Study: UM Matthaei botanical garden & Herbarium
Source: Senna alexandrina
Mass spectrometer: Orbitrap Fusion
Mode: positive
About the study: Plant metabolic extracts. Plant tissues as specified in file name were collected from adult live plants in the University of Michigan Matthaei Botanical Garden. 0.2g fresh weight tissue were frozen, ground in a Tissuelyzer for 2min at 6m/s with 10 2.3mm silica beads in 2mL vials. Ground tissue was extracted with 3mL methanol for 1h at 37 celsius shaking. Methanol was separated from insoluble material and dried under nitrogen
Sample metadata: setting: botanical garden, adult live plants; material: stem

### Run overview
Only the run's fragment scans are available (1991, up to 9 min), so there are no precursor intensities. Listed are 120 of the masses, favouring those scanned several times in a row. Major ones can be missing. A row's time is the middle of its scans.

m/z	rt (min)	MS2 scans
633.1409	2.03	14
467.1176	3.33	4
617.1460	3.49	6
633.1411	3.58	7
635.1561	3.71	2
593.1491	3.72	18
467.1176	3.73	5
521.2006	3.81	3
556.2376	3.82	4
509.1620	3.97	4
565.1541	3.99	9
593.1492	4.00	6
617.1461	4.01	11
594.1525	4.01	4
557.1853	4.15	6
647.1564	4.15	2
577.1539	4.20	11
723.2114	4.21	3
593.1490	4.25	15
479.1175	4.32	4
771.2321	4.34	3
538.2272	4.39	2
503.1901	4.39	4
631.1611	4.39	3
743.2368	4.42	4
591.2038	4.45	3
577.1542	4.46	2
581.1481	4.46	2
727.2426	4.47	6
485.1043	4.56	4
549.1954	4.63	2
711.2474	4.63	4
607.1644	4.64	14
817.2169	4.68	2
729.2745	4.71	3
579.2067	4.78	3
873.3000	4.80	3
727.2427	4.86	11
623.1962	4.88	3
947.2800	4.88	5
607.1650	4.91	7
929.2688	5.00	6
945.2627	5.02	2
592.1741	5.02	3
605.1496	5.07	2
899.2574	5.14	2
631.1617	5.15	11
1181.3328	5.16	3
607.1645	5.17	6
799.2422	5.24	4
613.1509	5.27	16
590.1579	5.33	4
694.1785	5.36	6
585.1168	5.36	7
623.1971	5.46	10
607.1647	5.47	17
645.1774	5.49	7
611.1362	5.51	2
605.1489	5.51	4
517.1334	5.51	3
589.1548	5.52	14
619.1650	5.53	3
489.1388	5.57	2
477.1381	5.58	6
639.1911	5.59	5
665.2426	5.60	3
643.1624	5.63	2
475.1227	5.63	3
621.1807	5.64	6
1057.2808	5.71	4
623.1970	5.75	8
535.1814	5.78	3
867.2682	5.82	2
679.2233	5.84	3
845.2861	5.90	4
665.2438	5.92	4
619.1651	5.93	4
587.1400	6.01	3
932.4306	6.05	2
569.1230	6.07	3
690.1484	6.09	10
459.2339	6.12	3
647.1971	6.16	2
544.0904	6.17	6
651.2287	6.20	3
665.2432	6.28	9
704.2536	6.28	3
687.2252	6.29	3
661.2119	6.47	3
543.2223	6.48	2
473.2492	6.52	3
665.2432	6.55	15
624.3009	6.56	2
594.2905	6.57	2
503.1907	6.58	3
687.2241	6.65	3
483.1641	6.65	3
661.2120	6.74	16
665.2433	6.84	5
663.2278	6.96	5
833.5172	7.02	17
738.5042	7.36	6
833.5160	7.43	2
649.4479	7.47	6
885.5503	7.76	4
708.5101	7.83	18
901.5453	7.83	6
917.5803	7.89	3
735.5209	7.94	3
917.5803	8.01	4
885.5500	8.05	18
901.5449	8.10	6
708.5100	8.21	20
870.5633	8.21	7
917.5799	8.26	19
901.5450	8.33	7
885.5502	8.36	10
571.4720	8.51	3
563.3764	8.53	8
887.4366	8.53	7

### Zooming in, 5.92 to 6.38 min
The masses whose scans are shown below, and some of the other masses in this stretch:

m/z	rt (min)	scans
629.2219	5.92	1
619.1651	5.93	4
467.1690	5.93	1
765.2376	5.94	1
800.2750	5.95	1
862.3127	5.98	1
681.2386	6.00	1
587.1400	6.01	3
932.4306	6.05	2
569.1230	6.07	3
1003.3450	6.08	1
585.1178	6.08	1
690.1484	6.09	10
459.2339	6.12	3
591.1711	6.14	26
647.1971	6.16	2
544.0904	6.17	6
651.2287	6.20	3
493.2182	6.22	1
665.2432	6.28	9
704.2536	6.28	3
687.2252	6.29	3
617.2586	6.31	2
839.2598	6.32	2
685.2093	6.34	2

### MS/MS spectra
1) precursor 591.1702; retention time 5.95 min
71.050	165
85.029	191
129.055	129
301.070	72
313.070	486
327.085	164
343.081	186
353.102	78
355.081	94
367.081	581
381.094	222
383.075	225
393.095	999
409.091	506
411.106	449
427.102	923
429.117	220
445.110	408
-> C28H31O14+; most likely C28H30O14 as [M+H]+. No structure assigned. (p = 0.85). Likely class: Flavonoids.
Annotated peaks:
- 427.102 C22H19O9+
- 409.091 C22H17O8+
- 367.081 C20H15O7+
- 355.081 C19H15O7+
- 353.102 C20H17O6+
- 343.081 C18H15O7+
- 313.070 C17H13O6+
- 301.070 C16H13O6+
- 129.055 C6H9O3+
- 85.029 C4H5O2+
- 71.050 C4H7O+

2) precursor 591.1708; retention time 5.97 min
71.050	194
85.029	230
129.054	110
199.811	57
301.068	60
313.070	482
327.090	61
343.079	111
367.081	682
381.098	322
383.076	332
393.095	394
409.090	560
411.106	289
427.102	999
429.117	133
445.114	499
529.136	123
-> C28H31O14+; most likely C28H30O14 as [M+H]+. No structure assigned. (p = 0.85). Likely class: Flavonoids.
Annotated peaks:
- 529.136 C26H25O12+ (loss of C2H6O2)
- 445.114 C22H21O10+
- 427.102 C22H19O9+
- 383.076 C20H15O8+
- 381.098 C21H17O7+
- 367.081 C20H15O7+
- 313.070 C17H13O6+
- 129.054 C6H9O3+
- 85.029 C4H5O2+
- 71.050 C4H7O+

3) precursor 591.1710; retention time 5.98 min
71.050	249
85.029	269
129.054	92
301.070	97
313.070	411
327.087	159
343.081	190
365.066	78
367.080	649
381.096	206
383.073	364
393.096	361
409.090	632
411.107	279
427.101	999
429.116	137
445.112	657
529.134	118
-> C28H31O14+; most likely C28H30O14 as [M+H]+. No structure assigned.

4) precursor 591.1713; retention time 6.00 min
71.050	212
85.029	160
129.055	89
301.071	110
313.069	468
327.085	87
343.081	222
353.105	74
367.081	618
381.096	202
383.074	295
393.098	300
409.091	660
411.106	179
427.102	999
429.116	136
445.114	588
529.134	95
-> C28H31O14+; most likely C28H30O14 as [M+H]+. No structure assigned. (p = 0.85). Likely class: Flavonoids.
Annotated peaks:
- 529.134 C26H25O12+ (loss of C2H6O2)
- 445.114 C22H21O10+
- 427.102 C22H19O9+
- 409.091 C22H17O8+
- 393.098 C22H17O7+
- 367.081 C20H15O7+
- 343.081 C18H15O7+
- 301.071 C16H13O6+
- 129.055 C6H9O3+
- 85.029 C4H5O2+
- 71.050 C4H7O+

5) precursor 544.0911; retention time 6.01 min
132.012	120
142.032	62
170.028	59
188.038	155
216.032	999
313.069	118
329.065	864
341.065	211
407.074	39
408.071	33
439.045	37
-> Candidate ion formulas, none certain: C29H17F3N3O3S+ 0.23. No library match.

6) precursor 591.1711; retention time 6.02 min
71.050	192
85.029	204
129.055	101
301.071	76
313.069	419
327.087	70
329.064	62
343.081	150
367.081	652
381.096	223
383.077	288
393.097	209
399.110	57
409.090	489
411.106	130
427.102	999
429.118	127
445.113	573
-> C28H31O14+; most likely C28H30O14 as [M+H]+. No structure assigned. (p = 0.84). Likely class: Flavonoids.
Annotated peaks:
- 445.113 C22H21O10+
- 429.118 C22H21O9+
- 427.102 C22H19O9+
- 393.097 C22H17O7+
- 383.077 C20H15O8+
- 381.096 C21H17O7+
- 367.081 C20H15O7+
- 343.081 C18H15O7+
- 327.087 C18H15O6+
- 301.071 C16H13O6+
- 129.055 C6H9O3+
- 85.029 C4H5O2+
- 71.050 C4H7O+

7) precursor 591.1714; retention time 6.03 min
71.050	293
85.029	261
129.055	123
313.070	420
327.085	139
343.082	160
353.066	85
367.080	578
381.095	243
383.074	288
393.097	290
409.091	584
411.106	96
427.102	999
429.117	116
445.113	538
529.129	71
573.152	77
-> C28H31O14+; most likely C28H30O14 as [M+H]+. No structure assigned. (p = 0.84).
Annotated peaks:
- 445.113 C22H21O10+
- 427.102 C22H19O9+
- 409.091 C22H17O8+
- 393.097 C22H17O7+
- 353.066 C19H13O7+
- 343.082 C18H15O7+
- 313.070 C17H13O6+
- 129.055 C6H9O3+
- 85.029 C4H5O2+
- 71.050 C4H7O+

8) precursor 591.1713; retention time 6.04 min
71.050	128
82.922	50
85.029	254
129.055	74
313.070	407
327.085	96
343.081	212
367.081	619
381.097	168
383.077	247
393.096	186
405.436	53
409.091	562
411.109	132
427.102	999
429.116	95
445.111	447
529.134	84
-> C28H31O14+; most likely C28H30O14 as [M+H]+. No structure assigned. (p = 0.84).
Annotated peaks:
- 529.134 C26H25O12+ (loss of C2H6O2)
- 427.102 C22H19O9+
- 411.109 C22H19O8+
- 383.077 C20H15O8+
- 381.097 C21H17O7+
- 367.081 C20H15O7+
- 343.081 C18H15O7+
- 313.070 C17H13O6+
- 129.055 C6H9O3+
- 85.029 C4H5O2+
- 71.050 C4H7O+

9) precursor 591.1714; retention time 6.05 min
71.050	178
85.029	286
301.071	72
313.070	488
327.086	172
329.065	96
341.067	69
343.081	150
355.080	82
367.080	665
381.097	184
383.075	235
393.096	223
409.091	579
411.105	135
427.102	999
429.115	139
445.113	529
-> C28H31O14+; most likely C28H30O14 as [M+H]+. No structure assigned. (p = 0.84). Likely class: Flavonoids.
Annotated peaks:
- 445.113 C22H21O10+
- 427.102 C22H19O9+
- 409.091 C22H17O8+
- 381.097 C21H17O7+
- 343.081 C18H15O7+
- 341.067 C18H13O7+
- 327.086 C18H15O6+
- 313.070 C17H13O6+
- 301.071 C16H13O6+
- 85.029 C4H5O2+
- 71.050 C4H7O+

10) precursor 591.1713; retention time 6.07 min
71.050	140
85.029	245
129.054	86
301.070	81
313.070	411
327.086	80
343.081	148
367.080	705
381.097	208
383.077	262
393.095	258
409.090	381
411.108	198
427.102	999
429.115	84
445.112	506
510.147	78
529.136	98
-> C28H31O14+; most likely C28H30O14 as [M+H]+. No structure assigned. (p = 0.84). Likely class: Flavonoids.
Annotated peaks:
- 529.136 C26H25O12+ (loss of C2H6O2)
- 427.102 C22H19O9+
- 411.108 C22H19O8+
- 383.077 C20H15O8+
- 381.097 C21H17O7+
- 343.081 C18H15O7+
- 327.086 C18H15O6+
- 313.070 C17H13O6+
- 301.070 C16H13O6+
- 129.054 C6H9O3+
- 85.029 C4H5O2+
- 71.050 C4H7O+

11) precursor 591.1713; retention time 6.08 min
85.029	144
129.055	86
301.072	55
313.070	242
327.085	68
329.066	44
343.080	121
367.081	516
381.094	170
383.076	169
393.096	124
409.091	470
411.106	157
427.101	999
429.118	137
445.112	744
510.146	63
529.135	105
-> C28H31O14+; most likely C28H30O14 as [M+H]+. No structure assigned. (p = 0.84). Likely class: Flavonoids.
Annotated peaks:
- 529.135 C26H25O12+ (loss of C2H6O2)
- 445.112 C22H21O10+
- 429.118 C22H21O9+
- 383.076 C20H15O8+
- 367.081 C20H15O7+
- 329.066 C17H13O7+
- 313.070 C17H13O6+
- 301.072 C16H13O6+
- 129.055 C6H9O3+
- 85.029 C4H5O2+

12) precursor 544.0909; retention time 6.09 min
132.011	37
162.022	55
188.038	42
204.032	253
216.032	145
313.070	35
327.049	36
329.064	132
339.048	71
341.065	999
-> Formula: undetermined. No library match.

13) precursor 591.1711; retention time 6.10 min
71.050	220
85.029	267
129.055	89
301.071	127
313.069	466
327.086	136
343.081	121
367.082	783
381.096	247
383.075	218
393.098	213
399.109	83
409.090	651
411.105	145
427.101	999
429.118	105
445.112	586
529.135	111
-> C28H31O14+; most likely C28H30O14 as [M+H]+. No structure assigned.

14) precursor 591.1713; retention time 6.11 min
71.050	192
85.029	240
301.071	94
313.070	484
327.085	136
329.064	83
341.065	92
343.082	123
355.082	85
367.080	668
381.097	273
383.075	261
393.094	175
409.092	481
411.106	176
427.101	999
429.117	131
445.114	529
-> C28H31O14+; most likely C28H30O14 as [M+H]+. No structure assigned.

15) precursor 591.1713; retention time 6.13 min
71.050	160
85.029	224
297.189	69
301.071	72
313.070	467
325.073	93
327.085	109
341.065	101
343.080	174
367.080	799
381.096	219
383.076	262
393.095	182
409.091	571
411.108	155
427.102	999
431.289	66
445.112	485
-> C28H31O14+; most likely C28H30O14 as [M+H]+. No structure assigned. (p = 0.84). Likely class: Flavonoids.
Annotated peaks:
- 427.102 C22H19O9+
- 411.108 C22H19O8+
- 409.091 C22H17O8+
- 383.076 C20H15O8+
- 381.096 C21H17O7+
- 341.065 C18H13O7+
- 301.071 C16H13O6+
- 85.029 C4H5O2+
- 71.050 C4H7O+

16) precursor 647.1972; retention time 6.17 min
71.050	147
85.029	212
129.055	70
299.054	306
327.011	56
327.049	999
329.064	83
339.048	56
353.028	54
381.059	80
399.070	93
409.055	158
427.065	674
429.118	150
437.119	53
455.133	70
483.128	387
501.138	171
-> Low-mass fragments fit 129.055 C6H9O3+, 85.029 C4H5O2+, 71.050 C4H7O+. Formula: undetermined. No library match.

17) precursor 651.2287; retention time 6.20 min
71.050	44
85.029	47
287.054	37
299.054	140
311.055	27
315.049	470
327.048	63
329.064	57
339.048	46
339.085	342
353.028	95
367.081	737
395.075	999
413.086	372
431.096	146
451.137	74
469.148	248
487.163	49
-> Best ion formula, uncertain: C31H39O15+. This scan alone may not settle the call. (p = 0.62).
Annotated peaks:
- 469.148 C25H25O9+
- 413.086 C21H17O9+
- 367.081 C20H15O7+
- 315.049 C16H11O7+
- 299.054 C16H11O6+
- 85.029 C4H5O2+
- 71.050 C4H7O+

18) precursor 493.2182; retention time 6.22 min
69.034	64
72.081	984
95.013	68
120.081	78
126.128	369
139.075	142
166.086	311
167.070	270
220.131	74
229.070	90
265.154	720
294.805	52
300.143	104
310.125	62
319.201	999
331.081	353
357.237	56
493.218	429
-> Low-mass fragments fit 126.128 C8H16N+, 120.081 C8H10N+, 95.013 C5H3O2+. Formula: undetermined. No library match.

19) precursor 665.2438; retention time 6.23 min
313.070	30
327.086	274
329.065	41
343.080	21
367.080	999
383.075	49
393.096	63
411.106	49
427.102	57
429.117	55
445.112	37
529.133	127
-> Best ion formula, uncertain: C32H41O15+. This scan alone may not settle the call.

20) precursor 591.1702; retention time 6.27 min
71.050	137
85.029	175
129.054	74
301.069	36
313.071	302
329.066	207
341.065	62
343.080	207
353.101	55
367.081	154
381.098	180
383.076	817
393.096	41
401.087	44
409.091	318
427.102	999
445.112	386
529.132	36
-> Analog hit: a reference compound | CC1OC(c2c(O)cc3oc(-c4ccc(O)cc4)cc(=O)c3c2O)C(OC2OC(C)C(O)C(O)C2O)C(O)C1=O | [M+H]+ | delta +30.0106 | +CH2O. That gives C28H30O14 ([M+H]+). The formula is firmer than the structure.
Annotated peaks:
- 445.112 C22H21O10+
- 427.102 C22H19O9+
- 409.091 C22H17O8+
- 401.087 C20H17O9+
- 383.076 C20H15O8+
- 381.098 C21H17O7+
- 353.101 C20H17O6+
- 329.066 C17H13O7+
- 313.071 C17H13O6+
- 129.054 C6H9O3+
- 85.029 C4H5O2+
- 71.050 C4H7O+

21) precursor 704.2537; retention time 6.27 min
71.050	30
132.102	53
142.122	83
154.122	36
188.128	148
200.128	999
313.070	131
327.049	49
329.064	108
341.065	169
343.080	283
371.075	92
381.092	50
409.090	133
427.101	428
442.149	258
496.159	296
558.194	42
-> C34H42NO15+; most likely C34H41NO15 as [M+H]+. No structure assigned. (p = 0.71).
Annotated peaks:
- 496.159 C23H28O12+•
- 442.149 C23H24NO8+
- 341.065 C18H13O7+
- 327.049 C17H11O7+
- 313.070 C17H13O6+
- 200.128 C10H18NO3+
- 188.128 C9H18NO3+
- 142.122 C8H16NO+
- 132.102 C6H14NO2+

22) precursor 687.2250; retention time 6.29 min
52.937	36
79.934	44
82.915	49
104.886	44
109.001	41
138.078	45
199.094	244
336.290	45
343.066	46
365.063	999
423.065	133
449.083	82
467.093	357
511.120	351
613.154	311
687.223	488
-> C32H40NaO15+; most likely C32H40O15 as [M+Na]+. No structure assigned. (p = 0.77).
Annotated peaks:
- 687.223 precursor
- 613.154 C28H30NaO14+ (loss of C4H10O)
- 365.063 C18H14NaO7+
- 343.066 C14H15O10+
- 199.094 C8H16NaO4+

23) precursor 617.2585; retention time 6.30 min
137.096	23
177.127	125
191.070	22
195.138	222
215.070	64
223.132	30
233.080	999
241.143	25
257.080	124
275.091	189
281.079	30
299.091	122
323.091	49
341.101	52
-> Ion formula C32H41O12+; adduct and structure open. (p = 0.96).
Annotated peaks:
- 323.091 C19H15O5+
- 299.091 C17H15O5+
- 233.080 C13H13O4+
- 215.070 C13H11O3+
- 195.138 C12H19O2+
- 177.127 C12H17O+

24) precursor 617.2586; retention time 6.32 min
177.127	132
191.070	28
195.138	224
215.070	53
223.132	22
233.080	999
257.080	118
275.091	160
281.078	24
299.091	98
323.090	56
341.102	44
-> C32H41O12+; most likely C32H40O12 as [M+H]+. No structure assigned. (p = 0.86).
Annotated peaks:
- 341.102 C19H17O6+
- 299.091 C17H15O5+
- 257.080 C15H13O4+
- 233.080 C13H13O4+
- 215.070 C13H11O3+
- 195.138 C12H19O2+
- 177.127 C12H17O+

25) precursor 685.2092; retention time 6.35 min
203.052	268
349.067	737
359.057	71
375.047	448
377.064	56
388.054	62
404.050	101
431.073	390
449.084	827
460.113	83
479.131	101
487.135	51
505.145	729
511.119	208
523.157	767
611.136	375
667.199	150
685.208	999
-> Best ion formula, uncertain: C32H38NaO15+. (p = 0.51).
Annotated peaks:
- 685.208 precursor
- 667.199 C32H36NaO14+ (loss of H2O)
- 523.157 C26H28NaO10+
- 487.135 C26H24NaO8+
- 479.131 C24H24NaO9+
- 449.084 C22H18NaO9+
- 431.073 C22H16NaO8+
- 404.050 C20H13NaO8+•
- 377.064 C19H14NaO7+
- 203.052 C6H12NaO6+

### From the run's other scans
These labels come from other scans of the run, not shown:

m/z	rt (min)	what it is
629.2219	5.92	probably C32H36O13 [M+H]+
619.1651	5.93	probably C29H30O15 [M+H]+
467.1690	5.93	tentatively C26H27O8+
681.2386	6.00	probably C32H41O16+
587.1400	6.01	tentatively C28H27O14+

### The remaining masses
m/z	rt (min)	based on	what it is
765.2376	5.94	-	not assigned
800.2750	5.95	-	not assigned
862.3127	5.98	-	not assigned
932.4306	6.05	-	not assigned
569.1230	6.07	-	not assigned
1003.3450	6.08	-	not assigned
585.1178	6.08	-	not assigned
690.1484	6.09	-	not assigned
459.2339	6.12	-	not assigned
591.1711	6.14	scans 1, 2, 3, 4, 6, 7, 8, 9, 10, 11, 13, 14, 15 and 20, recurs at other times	probably C28H30O14 [M+H]+ (perhaps background, or a peak's tail)
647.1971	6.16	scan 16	not assigned
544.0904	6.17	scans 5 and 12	not assigned
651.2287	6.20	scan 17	tentatively C31H39O15+
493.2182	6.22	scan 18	not assigned
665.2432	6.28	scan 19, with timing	probably [M+H]+ of the molecule that gives 687.2252 (C32H40O15)
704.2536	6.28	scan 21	probably C34H41NO15 [M+H]+
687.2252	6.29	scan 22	probably C32H40O15 [M+Na]+
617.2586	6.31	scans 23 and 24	probably C32H40O12 [M+H]+
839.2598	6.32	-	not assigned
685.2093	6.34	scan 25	tentatively C32H38NaO15+

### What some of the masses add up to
- At 6.29 min, 2 masses probably come from one molecule, C32H40O15: 687.2252 [M+Na]+ and 665.2432 [M+H]+.